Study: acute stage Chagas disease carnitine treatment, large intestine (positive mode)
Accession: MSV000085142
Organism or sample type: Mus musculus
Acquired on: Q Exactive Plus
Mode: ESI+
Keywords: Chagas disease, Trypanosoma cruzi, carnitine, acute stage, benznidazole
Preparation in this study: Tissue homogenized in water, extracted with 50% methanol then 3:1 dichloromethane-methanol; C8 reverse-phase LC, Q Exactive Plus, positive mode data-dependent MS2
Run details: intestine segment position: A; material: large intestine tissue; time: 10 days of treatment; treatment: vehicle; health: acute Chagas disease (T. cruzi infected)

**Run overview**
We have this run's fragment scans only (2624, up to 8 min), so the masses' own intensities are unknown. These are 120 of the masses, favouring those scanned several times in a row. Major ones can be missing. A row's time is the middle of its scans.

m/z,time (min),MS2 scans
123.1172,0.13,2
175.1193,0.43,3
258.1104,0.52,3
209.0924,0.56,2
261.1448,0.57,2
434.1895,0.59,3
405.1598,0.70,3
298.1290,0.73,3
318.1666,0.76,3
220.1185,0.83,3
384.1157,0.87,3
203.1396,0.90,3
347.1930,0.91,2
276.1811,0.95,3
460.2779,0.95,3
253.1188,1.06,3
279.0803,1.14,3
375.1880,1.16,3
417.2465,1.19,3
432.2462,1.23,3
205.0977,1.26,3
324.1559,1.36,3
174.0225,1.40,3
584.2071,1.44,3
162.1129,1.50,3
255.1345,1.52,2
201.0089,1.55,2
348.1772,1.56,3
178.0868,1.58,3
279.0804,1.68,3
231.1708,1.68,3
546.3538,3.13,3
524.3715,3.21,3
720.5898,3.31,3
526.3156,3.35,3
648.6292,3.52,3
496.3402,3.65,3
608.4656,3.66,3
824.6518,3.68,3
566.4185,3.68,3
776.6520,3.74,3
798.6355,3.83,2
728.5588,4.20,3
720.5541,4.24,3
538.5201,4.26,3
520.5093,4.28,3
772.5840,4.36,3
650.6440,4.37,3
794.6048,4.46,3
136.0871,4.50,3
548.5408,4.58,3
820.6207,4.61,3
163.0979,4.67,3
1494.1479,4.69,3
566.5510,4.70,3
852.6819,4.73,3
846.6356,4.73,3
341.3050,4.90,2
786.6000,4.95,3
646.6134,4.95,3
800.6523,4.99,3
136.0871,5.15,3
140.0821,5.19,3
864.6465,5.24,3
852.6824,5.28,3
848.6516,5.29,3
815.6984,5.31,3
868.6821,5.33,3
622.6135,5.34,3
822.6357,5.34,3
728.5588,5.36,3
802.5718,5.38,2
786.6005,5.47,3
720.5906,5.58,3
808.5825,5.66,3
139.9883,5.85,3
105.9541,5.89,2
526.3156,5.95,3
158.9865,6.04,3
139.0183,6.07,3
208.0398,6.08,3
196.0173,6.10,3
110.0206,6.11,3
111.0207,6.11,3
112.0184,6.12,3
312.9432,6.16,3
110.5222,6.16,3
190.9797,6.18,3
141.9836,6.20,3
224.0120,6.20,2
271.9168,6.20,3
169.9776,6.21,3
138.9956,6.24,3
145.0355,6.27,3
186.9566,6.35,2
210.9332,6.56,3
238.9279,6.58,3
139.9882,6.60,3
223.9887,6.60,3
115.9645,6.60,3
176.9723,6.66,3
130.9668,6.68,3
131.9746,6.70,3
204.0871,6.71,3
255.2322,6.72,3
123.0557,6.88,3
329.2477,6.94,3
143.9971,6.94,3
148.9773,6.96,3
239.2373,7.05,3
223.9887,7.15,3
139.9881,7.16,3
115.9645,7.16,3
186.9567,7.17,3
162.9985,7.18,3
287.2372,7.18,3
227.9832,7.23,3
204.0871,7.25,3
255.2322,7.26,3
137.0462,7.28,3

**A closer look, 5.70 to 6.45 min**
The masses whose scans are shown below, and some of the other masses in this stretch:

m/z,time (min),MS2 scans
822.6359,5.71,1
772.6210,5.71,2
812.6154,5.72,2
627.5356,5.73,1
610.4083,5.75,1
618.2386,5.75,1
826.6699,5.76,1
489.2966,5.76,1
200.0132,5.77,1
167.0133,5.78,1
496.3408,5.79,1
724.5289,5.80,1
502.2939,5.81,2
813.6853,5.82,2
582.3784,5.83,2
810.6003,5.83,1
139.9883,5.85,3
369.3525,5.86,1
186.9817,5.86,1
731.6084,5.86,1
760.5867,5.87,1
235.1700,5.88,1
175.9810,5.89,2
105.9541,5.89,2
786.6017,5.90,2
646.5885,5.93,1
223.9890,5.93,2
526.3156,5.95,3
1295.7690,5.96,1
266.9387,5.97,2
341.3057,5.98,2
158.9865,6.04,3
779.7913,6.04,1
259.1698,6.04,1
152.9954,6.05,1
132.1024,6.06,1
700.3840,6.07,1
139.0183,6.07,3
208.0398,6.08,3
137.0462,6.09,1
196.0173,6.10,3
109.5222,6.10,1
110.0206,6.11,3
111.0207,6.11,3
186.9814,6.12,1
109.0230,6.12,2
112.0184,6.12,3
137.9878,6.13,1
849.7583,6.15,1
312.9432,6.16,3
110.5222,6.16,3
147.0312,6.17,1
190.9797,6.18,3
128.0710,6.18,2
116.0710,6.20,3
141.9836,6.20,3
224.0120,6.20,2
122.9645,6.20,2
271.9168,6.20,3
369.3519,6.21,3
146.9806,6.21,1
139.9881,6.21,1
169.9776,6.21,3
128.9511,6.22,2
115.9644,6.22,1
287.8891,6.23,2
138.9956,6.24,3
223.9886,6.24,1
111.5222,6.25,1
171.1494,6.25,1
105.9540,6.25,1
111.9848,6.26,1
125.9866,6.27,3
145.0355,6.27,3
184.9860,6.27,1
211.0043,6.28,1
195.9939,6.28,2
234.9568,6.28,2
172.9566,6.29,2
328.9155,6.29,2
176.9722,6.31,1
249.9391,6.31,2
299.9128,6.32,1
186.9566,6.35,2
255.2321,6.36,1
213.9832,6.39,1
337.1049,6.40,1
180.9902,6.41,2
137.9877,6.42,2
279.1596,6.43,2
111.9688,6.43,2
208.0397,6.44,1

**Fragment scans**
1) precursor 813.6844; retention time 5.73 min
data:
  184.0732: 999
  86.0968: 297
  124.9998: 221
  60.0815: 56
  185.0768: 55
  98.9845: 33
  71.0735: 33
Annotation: Level 3: SM 42:2;O2 | C47H93N2O6P | [M+H]+. Sum composition; the individual chains are not resolved.
Peak formulas, by exact mass:
- m/z 184.0732 C5H15NO4P+
- m/z 124.9998 C2H6O4P+
- m/z 86.0968 C5H12N+
- m/z 60.0815 C3H10N+

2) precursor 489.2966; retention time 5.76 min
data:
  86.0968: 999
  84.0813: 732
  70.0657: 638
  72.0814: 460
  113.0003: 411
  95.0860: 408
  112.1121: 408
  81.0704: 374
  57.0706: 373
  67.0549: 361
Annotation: Small ions: 112.1121 C7H14N+, 95.0860 C7H11+, 86.0968 C5H12N+, 84.0813 C5H10N+, 81.0704 C6H9+, 72.0814 C4H10N+, 70.0657 C4H8N+, 67.0549 C5H7+, 57.0706 C4H9+. Often a marker: 84.0813 (lysine or pipecolate immonium), 70.0657 (proline immonium); isomers are possible.

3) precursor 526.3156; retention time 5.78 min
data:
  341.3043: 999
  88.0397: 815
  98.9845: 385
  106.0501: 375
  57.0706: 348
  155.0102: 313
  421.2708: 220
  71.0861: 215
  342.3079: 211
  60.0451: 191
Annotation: [M+H]+ of LPS 18:0, C24H48NO9P.
Peak formulas, by exact mass:
- m/z 421.2708 C21H42O6P+
- m/z 341.3043 C21H41O3+
- m/z 155.0102 C3H8O5P+
- m/z 106.0501 C3H8NO3+
- m/z 98.9845 H4O4P+
- m/z 88.0397 C3H6NO2+
- m/z 71.0861 C5H11+
- m/z 60.0451 C2H6NO+
- m/z 57.0706 C4H9+

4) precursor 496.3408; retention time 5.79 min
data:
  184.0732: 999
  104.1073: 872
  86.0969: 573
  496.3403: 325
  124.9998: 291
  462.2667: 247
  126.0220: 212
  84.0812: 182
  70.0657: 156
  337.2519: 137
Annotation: lysophosphatidylcholine; LPC 16:0; C24H50NO7P; [M+H]+. The spectrum gives chain length, not branching or attachment site.
Peak formulas, by exact mass:
- m/z 496.3403 C24H51NO7P+ (precursor)
- m/z 337.2519 C17H38O4P+
- m/z 184.0732 C5H15NO4P+
- m/z 124.9998 C2H6O4P+
- m/z 104.1073 C5H14NO+
- m/z 86.0969 C5H12N+
- m/z 84.0812 C5H10N+
- m/z 70.0657 C4H8N+

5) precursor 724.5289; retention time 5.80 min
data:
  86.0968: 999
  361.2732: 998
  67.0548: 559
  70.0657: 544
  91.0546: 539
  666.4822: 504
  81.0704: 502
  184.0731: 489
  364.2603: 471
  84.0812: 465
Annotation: Composition C41H75NO7P+; not identified further.
Peak formulas, by exact mass:
- m/z 364.2603 C18H39NO4P+
- m/z 361.2732 C23H37O3+
- m/z 184.0731 C5H15NO4P+
- m/z 91.0546 C7H7+
- m/z 86.0968 C5H12N+
- m/z 84.0812 C5H10N+
- m/z 81.0704 C6H9+
- m/z 70.0657 C4H8N+
- m/z 67.0548 C5H7+

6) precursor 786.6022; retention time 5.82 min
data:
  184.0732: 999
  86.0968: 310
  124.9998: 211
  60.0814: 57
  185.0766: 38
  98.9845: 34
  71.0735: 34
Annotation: Lipid: PC 36:2 (C44H84NO8P, [M+H]+). Only the total of carbons and double bonds is known.
Peak formulas, by exact mass:
- m/z 184.0732 C5H15NO4P+
- m/z 124.9998 C2H6O4P+
- m/z 86.0968 C5H12N+
- m/z 60.0814 C3H10N+

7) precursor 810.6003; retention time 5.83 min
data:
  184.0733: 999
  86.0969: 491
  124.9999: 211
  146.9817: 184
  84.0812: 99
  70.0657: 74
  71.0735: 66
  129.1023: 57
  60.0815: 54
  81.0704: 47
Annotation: Ion C46H85NO8P+, likely [M+H]+ of C46H84NO8P; structure open. Class: Glycerophospholipids.
Peak formulas, by exact mass:
- m/z 184.0733 C5H15NO4P+
- m/z 124.9999 C2H6O4P+
- m/z 86.0969 C5H12N+
- m/z 84.0812 C5H10N+
- m/z 81.0704 C6H9+
- m/z 70.0657 C4H8N+
- m/z 60.0815 C3H10N+

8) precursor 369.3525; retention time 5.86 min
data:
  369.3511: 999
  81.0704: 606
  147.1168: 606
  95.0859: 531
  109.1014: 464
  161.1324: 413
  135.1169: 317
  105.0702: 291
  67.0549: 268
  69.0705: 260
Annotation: Composition C27H45+; not identified further.
Peak formulas, by exact mass:
- m/z 369.3511 C27H45+ (precursor)
- m/z 161.1324 C12H17+
- m/z 147.1168 C11H15+
- m/z 135.1169 C10H15+
- m/z 109.1014 C8H13+
- m/z 105.0702 C8H9+
- m/z 95.0859 C7H11+
- m/z 81.0704 C6H9+
- m/z 69.0705 C5H9+
- m/z 67.0549 C5H7+

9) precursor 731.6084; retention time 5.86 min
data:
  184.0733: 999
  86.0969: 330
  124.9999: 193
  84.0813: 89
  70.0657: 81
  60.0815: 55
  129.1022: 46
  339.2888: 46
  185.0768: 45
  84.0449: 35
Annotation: [M+H]+ of SM 36:1;O2, C41H83N2O6P (rule-based lipid annotation). Sum composition; the individual chains are not resolved.
Peak formulas, by exact mass:
- m/z 339.2888 C21H39O3+
- m/z 184.0733 C5H15NO4P+
- m/z 129.1022 C6H13N2O+
- m/z 124.9999 C2H6O4P+
- m/z 86.0969 C5H12N+
- m/z 84.0813 C5H10N+
- m/z 70.0657 C4H8N+
- m/z 60.0815 C3H10N+

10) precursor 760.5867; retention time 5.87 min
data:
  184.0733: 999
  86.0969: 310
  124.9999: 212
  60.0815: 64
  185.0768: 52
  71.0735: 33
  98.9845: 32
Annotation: [M+H]+ of PC 34:1, C42H82NO8P (rule-based lipid annotation).
Peak formulas, by exact mass:
- m/z 184.0733 C5H15NO4P+
- m/z 124.9999 C2H6O4P+
- m/z 86.0969 C5H12N+
- m/z 60.0815 C3H10N+

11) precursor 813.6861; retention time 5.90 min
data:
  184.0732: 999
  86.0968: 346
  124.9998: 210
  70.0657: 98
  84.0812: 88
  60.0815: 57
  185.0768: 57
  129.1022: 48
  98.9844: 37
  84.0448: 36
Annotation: sphingomyelin; SM 42:2;O2; C47H93N2O6P; [M+H]+. Only the total of carbons and double bonds is known.
Peak formulas, by exact mass:
- m/z 184.0732 C5H15NO4P+
- m/z 129.1022 C6H13N2O+
- m/z 124.9998 C2H6O4P+
- m/z 86.0968 C5H12N+
- m/z 84.0812 C5H10N+
- m/z 70.0657 C4H8N+
- m/z 60.0815 C3H10N+

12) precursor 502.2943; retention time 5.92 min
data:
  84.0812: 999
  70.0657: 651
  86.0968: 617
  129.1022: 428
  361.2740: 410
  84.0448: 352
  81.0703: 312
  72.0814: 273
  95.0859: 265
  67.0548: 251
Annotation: LPE 20:4, C25H44NO7P, [M+H]+; lysophosphatidylethanolamine by its class-specific fragments.
Peak formulas, by exact mass:
- m/z 361.2740 C23H37O3+
- m/z 95.0859 C7H11+
- m/z 84.0812 C5H10N+
- m/z 84.0448 C4H6NO+
- m/z 81.0703 C6H9+
- m/z 72.0814 C4H10N+
- m/z 70.0657 C4H8N+
- m/z 67.0548 C5H7+

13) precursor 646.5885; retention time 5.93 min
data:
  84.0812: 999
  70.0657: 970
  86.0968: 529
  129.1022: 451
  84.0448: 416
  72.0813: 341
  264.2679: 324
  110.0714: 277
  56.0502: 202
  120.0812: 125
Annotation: Small ions: 120.0812 C8H10N+, 110.0714 C5H8N3+, 86.0968 C5H12N+, 84.0812 C5H10N+, 84.0448 C4H6NO+, 72.0813 C4H10N+, 70.0657 C4H8N+, 56.0502 C3H6N+. Often a marker: 110.0714 (histidine immonium), 84.0812 (lysine or pipecolate immonium), 84.0448 (glutamate or glutamine fragment); isomers are possible. Ranked ion formulas (unconfirmed): C40H76N3O3+ 0.11.

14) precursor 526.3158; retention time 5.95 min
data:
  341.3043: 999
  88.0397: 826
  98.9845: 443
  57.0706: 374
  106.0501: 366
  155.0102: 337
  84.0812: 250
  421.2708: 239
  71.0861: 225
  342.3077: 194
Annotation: [M+H]+ of LPS 18:0, C24H48NO9P.
Peak formulas, by exact mass:
- m/z 421.2708 C21H42O6P+
- m/z 341.3043 C21H41O3+
- m/z 155.0102 C3H8O5P+
- m/z 106.0501 C3H8NO3+
- m/z 98.9845 H4O4P+
- m/z 88.0397 C3H6NO2+
- m/z 84.0812 C5H10N+
- m/z 71.0861 C5H11+
- m/z 57.0706 C4H9+

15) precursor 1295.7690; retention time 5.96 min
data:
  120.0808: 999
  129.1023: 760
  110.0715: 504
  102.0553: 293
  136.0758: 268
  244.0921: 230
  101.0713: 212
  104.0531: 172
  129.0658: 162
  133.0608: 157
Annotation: Small ions: 129.0658 C5H9N2O2+, 120.0808 C8H10N+, 110.0715 C5H8N3+, 102.0553 C4H8NO2+, 101.0713 C4H9N2O+. Often a marker: 120.0808 (phenylalanine immonium), 110.0715 (histidine immonium); isomers are possible.

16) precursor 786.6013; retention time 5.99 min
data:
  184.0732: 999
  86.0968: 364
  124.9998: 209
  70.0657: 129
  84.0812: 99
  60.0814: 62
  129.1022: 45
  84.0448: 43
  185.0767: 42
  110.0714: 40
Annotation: Lipid: PC 36:2 (C44H84NO8P, [M+H]+).
Peak formulas, by exact mass:
- m/z 184.0732 C5H15NO4P+
- m/z 124.9998 C2H6O4P+
- m/z 86.0968 C5H12N+
- m/z 84.0812 C5H10N+
- m/z 84.0448 C4H6NO+
- m/z 70.0657 C4H8N+
- m/z 60.0814 C3H10N+

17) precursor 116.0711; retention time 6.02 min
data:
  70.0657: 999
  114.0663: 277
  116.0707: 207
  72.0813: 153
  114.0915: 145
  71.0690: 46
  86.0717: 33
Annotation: Ion C5H10NO2+, likely [M+H]+ of C5H9NO2; structure open.
Peak formulas, by exact mass:
- m/z 116.0707 C5H10NO2+ (precursor)
- m/z 72.0813 C4H10N+ (CO2 lost)
- m/z 70.0657 C4H8N+ (CH2O2 lost)
Ranked candidates for C5H9NO2 [M+H]+:
- Proline, O=C(O)C1CCCN1 0.49
- 2-imino-3-methylbutanoic acid, CC(C)C(=N)C(=O)O 0.04
- 2-(prop-1-enylamino)acetic acid, CC=CNCC(=O)O 0.03
- none of these 0.44

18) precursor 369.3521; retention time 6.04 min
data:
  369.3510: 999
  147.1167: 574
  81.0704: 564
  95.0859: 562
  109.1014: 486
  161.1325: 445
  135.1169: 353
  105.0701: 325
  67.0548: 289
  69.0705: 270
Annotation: Composition C27H45+; not identified further.
Peak formulas, by exact mass:
- m/z 369.3510 C27H45+ (precursor)
- m/z 161.1325 C12H17+
- m/z 147.1167 C11H15+
- m/z 135.1169 C10H15+
- m/z 109.1014 C8H13+
- m/z 105.0701 C8H9+
- m/z 95.0859 C7H11+
- m/z 81.0704 C6H9+
- m/z 69.0705 C5H9+
- m/z 67.0548 C5H7+

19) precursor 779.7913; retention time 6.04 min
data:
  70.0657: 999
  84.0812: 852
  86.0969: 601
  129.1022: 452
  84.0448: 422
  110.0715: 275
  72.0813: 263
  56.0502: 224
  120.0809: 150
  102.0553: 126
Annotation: Small ions: 120.0809 C8H10N+, 110.0715 C5H8N3+, 102.0553 C4H8NO2+, 86.0969 C5H12N+, 84.0812 C5H10N+, 84.0448 C4H6NO+, 72.0813 C4H10N+, 70.0657 C4H8N+, 56.0502 C3H6N+. Often a marker: 110.0715 (histidine immonium), 84.0812 (lysine or pipecolate immonium), 84.0448 (glutamate or glutamine fragment); isomers are possible.

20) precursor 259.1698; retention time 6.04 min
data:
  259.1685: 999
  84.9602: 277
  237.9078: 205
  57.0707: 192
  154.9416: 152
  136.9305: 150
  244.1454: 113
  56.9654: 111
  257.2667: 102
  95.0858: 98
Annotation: Small ions: 95.0858 C7H11+, 57.0707 C4H9+.

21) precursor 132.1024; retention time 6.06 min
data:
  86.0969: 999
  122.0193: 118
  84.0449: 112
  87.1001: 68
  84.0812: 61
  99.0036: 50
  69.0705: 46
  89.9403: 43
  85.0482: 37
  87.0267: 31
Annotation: Ion C6H14NO2+, likely [M+H]+ of C6H13NO2; structure open.
Peak formulas, by exact mass:
- m/z 86.0969 C5H12N+ (CH2O2 lost)
- m/z 84.0812 C5H10N+ (CH4O2 lost)
- m/z 84.0449 C4H6NO+
- m/z 69.0705 C5H9+ (CH5NO2 lost)
Ranked candidates for C6H13NO2 [M+H]+:
- Leucine, CC(C)CC(N)C(=O)O 0.33
- Isoleucine, CCC(C)C(N)C(=O)O 0.13
- none of these 0.54

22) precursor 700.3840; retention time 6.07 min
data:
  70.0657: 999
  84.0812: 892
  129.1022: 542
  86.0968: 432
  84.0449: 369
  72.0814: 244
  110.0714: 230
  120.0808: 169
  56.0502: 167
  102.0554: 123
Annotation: Small ions: 120.0808 C8H10N+, 110.0714 C5H8N3+, 102.0554 C4H8NO2+, 86.0968 C5H12N+, 84.0812 C5H10N+, 84.0449 C4H6NO+, 72.0814 C4H10N+, 70.0657 C4H8N+, 56.0502 C3H6N+. Often a marker: 120.0808 (phenylalanine immonium), 110.0714 (histidine immonium), 86.0968 (leucine or isoleucine immonium); isomers are possible.

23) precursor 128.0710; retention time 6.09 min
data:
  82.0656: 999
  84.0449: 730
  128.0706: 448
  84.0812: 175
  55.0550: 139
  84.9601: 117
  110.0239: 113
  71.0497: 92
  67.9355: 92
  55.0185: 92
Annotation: Composition C6H10NO2+; not identified further.
Peak formulas, by exact mass:
- m/z 128.0706 C6H10NO2+ (precursor)
- m/z 84.0812 C5H10N+ (CO2 lost)
- m/z 84.0449 C4H6NO+ (C2H4O lost)
- m/z 82.0656 C5H8N+ (CH2O2 lost)
- m/z 71.0497 C4H7O+ (C2H3NO lost)
- m/z 55.0550 C4H7+ (C2H3NO2 lost)
- m/z 55.0185 C3H3O+ (C3H7NO lost)

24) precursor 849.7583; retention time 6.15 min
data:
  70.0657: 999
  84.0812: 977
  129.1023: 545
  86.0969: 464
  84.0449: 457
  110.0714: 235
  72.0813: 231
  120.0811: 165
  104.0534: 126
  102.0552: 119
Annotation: Small ions: 120.0811 C8H10N+, 110.0714 C5H8N3+, 102.0552 C4H8NO2+, 86.0969 C5H12N+, 84.0812 C5H10N+, 84.0449 C4H6NO+, 72.0813 C4H10N+, 70.0657 C4H8N+. Often a marker: 120.0811 (phenylalanine immonium), 110.0714 (histidine immonium), 84.0812 (lysine or pipecolate immonium); isomers are possible.

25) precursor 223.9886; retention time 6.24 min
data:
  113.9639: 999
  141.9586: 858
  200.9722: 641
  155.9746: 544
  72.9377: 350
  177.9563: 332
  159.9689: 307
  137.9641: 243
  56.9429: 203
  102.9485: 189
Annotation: Reads as inorganic or metal-containing ion.

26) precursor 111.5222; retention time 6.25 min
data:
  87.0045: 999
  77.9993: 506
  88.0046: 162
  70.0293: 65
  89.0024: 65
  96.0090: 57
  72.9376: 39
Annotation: No confident match or formula.

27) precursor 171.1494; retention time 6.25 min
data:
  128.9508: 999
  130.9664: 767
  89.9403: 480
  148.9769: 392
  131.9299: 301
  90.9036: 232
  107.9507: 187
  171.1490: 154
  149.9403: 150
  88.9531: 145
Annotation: Best ion formula, uncertain: C9H19N2O+. The call may need more than this one scan. Some main peaks are unassigned, so the spectrum may be mixed.

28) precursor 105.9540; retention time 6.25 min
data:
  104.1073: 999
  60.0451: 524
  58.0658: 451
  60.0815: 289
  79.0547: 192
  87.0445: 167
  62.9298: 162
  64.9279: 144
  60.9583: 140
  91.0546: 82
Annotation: Reads as inorganic or metal-containing ion. A better scan would help confirm this.

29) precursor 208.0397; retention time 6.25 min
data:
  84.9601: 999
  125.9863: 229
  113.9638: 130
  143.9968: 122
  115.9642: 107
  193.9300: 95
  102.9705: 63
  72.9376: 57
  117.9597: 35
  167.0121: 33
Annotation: Reads as inorganic or metal-containing ion.

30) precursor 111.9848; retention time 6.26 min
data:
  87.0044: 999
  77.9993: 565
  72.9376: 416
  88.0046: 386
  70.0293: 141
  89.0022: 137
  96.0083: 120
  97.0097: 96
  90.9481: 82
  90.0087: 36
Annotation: No confident match or formula.

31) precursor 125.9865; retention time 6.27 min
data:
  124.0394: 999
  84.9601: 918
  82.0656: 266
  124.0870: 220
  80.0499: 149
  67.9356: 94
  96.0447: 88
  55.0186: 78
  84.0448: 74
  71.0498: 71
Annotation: Not annotated.

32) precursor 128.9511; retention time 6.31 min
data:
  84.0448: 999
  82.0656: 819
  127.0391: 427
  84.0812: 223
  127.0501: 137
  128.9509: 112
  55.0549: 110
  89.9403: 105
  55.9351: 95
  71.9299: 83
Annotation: Unassigned.

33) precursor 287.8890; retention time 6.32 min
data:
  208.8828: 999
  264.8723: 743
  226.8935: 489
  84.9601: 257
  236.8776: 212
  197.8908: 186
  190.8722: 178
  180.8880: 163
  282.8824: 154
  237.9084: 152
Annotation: Reads as inorganic or metal-containing ion.

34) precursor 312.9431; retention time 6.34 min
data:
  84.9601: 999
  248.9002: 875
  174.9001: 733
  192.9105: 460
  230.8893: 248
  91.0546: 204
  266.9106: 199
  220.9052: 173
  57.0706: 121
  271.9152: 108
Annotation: Reads as inorganic or metal-containing ion.

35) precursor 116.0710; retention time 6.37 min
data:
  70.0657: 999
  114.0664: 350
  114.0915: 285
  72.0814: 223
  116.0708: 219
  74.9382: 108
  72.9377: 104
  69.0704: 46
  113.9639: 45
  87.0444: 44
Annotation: Ion C5H10NO2+, likely [M+H]+ of C5H9NO2; structure open. A better scan would help confirm this.
Peak formulas, by exact mass:
- m/z 116.0708 C5H10NO2+ (precursor)
- m/z 87.0444 C4H7O2+ (CH3N lost)
- m/z 72.0814 C4H10N+ (CO2 lost)
- m/z 70.0657 C4H8N+ (CH2O2 lost)
Ranked candidates for C5H9NO2 [M+H]+:
- Proline, O=C(O)C1CCCN1 0.46
- Allylglycine, C=CCC(N)C(=O)O 0.06
- none of these 0.48

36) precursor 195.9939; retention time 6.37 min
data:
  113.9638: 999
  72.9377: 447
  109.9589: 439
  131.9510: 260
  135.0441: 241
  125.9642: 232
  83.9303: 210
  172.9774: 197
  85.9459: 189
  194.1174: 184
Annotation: Reads as inorganic or metal-containing ion.

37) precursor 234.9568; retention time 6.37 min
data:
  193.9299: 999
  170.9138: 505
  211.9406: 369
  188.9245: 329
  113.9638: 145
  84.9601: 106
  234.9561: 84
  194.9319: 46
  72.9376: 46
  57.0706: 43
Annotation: Reads as inorganic or metal-containing ion.

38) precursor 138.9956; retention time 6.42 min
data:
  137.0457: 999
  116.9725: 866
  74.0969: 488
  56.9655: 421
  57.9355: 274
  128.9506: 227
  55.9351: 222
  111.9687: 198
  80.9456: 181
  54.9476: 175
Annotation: Reads as inorganic or metal-containing ion.

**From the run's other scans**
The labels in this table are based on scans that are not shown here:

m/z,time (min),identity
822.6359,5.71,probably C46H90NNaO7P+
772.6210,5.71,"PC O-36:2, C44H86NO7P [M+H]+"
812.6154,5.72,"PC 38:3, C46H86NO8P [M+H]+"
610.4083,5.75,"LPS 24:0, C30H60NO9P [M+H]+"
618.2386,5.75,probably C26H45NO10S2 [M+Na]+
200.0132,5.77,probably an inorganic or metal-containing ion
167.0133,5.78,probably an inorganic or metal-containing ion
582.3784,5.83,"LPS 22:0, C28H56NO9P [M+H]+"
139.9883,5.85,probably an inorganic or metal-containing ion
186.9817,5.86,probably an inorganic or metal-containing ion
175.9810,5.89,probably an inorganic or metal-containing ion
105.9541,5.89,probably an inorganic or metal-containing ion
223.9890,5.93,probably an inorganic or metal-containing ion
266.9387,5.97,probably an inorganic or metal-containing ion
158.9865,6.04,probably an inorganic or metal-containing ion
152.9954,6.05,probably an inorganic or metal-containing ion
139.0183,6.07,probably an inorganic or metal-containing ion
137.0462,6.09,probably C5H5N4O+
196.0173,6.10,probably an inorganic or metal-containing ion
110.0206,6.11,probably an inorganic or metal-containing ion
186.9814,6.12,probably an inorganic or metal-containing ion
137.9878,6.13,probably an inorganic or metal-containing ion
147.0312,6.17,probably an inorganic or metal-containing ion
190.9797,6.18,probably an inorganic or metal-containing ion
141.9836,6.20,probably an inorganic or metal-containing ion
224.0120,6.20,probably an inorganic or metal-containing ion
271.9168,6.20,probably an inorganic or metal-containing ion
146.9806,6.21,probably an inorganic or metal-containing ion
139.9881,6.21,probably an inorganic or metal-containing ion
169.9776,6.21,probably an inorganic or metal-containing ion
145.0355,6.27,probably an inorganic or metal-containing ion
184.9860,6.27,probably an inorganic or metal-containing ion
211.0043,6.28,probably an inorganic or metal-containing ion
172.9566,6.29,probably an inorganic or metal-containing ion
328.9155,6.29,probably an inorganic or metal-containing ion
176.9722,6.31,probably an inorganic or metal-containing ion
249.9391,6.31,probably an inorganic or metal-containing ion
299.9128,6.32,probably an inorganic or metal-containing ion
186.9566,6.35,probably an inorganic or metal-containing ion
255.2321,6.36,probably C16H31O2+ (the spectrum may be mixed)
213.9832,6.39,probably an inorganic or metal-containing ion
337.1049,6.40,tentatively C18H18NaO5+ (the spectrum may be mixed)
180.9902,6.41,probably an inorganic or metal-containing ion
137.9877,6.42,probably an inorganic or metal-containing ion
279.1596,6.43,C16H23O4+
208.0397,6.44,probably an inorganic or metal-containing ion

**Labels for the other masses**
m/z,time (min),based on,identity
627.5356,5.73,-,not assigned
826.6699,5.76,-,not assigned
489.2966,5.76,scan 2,not assigned
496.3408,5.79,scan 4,"LPC 16:0, C24H50NO7P [M+H]+"
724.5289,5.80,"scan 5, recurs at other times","C41H75NO7P+ (perhaps background, or a peak's tail)"
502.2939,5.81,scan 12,"LPE 20:4, C25H44NO7P [M+H]+"
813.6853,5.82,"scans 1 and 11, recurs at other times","SM 42:2;O2, C47H93N2O6P [M+H]+ (perhaps background, or a peak's tail)"
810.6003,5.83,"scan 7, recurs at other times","probably C46H84NO8P [M+H]+ (perhaps background, or a peak's tail)"
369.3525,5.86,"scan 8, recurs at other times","C27H45+ (perhaps background, or a peak's tail)"
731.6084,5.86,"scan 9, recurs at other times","SM 36:1;O2, C41H83N2O6P [M+H]+ (perhaps background, or a peak's tail)"
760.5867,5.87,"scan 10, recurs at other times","PC 34:1, C42H82NO8P [M+H]+ (perhaps background, or a peak's tail)"
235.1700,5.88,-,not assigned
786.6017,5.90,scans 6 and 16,"PC 36:2, C44H84NO8P [M+H]+"
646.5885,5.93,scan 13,not assigned
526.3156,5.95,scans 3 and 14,"LPS 18:0, C24H48NO9P [M+H]+"
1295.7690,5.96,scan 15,not assigned
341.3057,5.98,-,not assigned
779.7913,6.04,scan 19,not assigned
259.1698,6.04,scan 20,not assigned
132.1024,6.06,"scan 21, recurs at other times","probably C6H13NO2 [M+H]+ (perhaps background, or a peak's tail)"
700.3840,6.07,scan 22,not assigned
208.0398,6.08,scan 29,probably an inorganic or metal-containing ion
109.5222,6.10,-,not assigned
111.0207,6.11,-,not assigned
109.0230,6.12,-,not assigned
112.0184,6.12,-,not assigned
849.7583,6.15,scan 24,not assigned
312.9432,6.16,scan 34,probably an inorganic or metal-containing ion
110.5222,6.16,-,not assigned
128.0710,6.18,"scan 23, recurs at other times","C6H10NO2+ (perhaps background, or a peak's tail)"
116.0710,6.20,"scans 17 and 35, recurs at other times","probably C5H9NO2 [M+H]+ (perhaps background, or a peak's tail)"
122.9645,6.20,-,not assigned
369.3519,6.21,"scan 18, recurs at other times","C27H45+ (perhaps background, or a peak's tail)"
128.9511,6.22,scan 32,not assigned
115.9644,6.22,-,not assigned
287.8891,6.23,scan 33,probably an inorganic or metal-containing ion
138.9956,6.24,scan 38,probably an inorganic or metal-containing ion
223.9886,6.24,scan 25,probably an inorganic or metal-containing ion
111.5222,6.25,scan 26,not assigned
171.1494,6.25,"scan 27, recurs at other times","tentatively C9H19N2O+ (the spectrum may be mixed) (perhaps background, or a peak's tail)"
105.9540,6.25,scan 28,probably an inorganic or metal-containing ion
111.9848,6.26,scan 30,not assigned
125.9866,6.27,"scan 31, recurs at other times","not assigned (perhaps background, or a peak's tail)"
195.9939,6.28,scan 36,probably an inorganic or metal-containing ion
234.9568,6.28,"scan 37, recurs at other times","probably an inorganic or metal-containing ion (perhaps background, or a peak's tail)"
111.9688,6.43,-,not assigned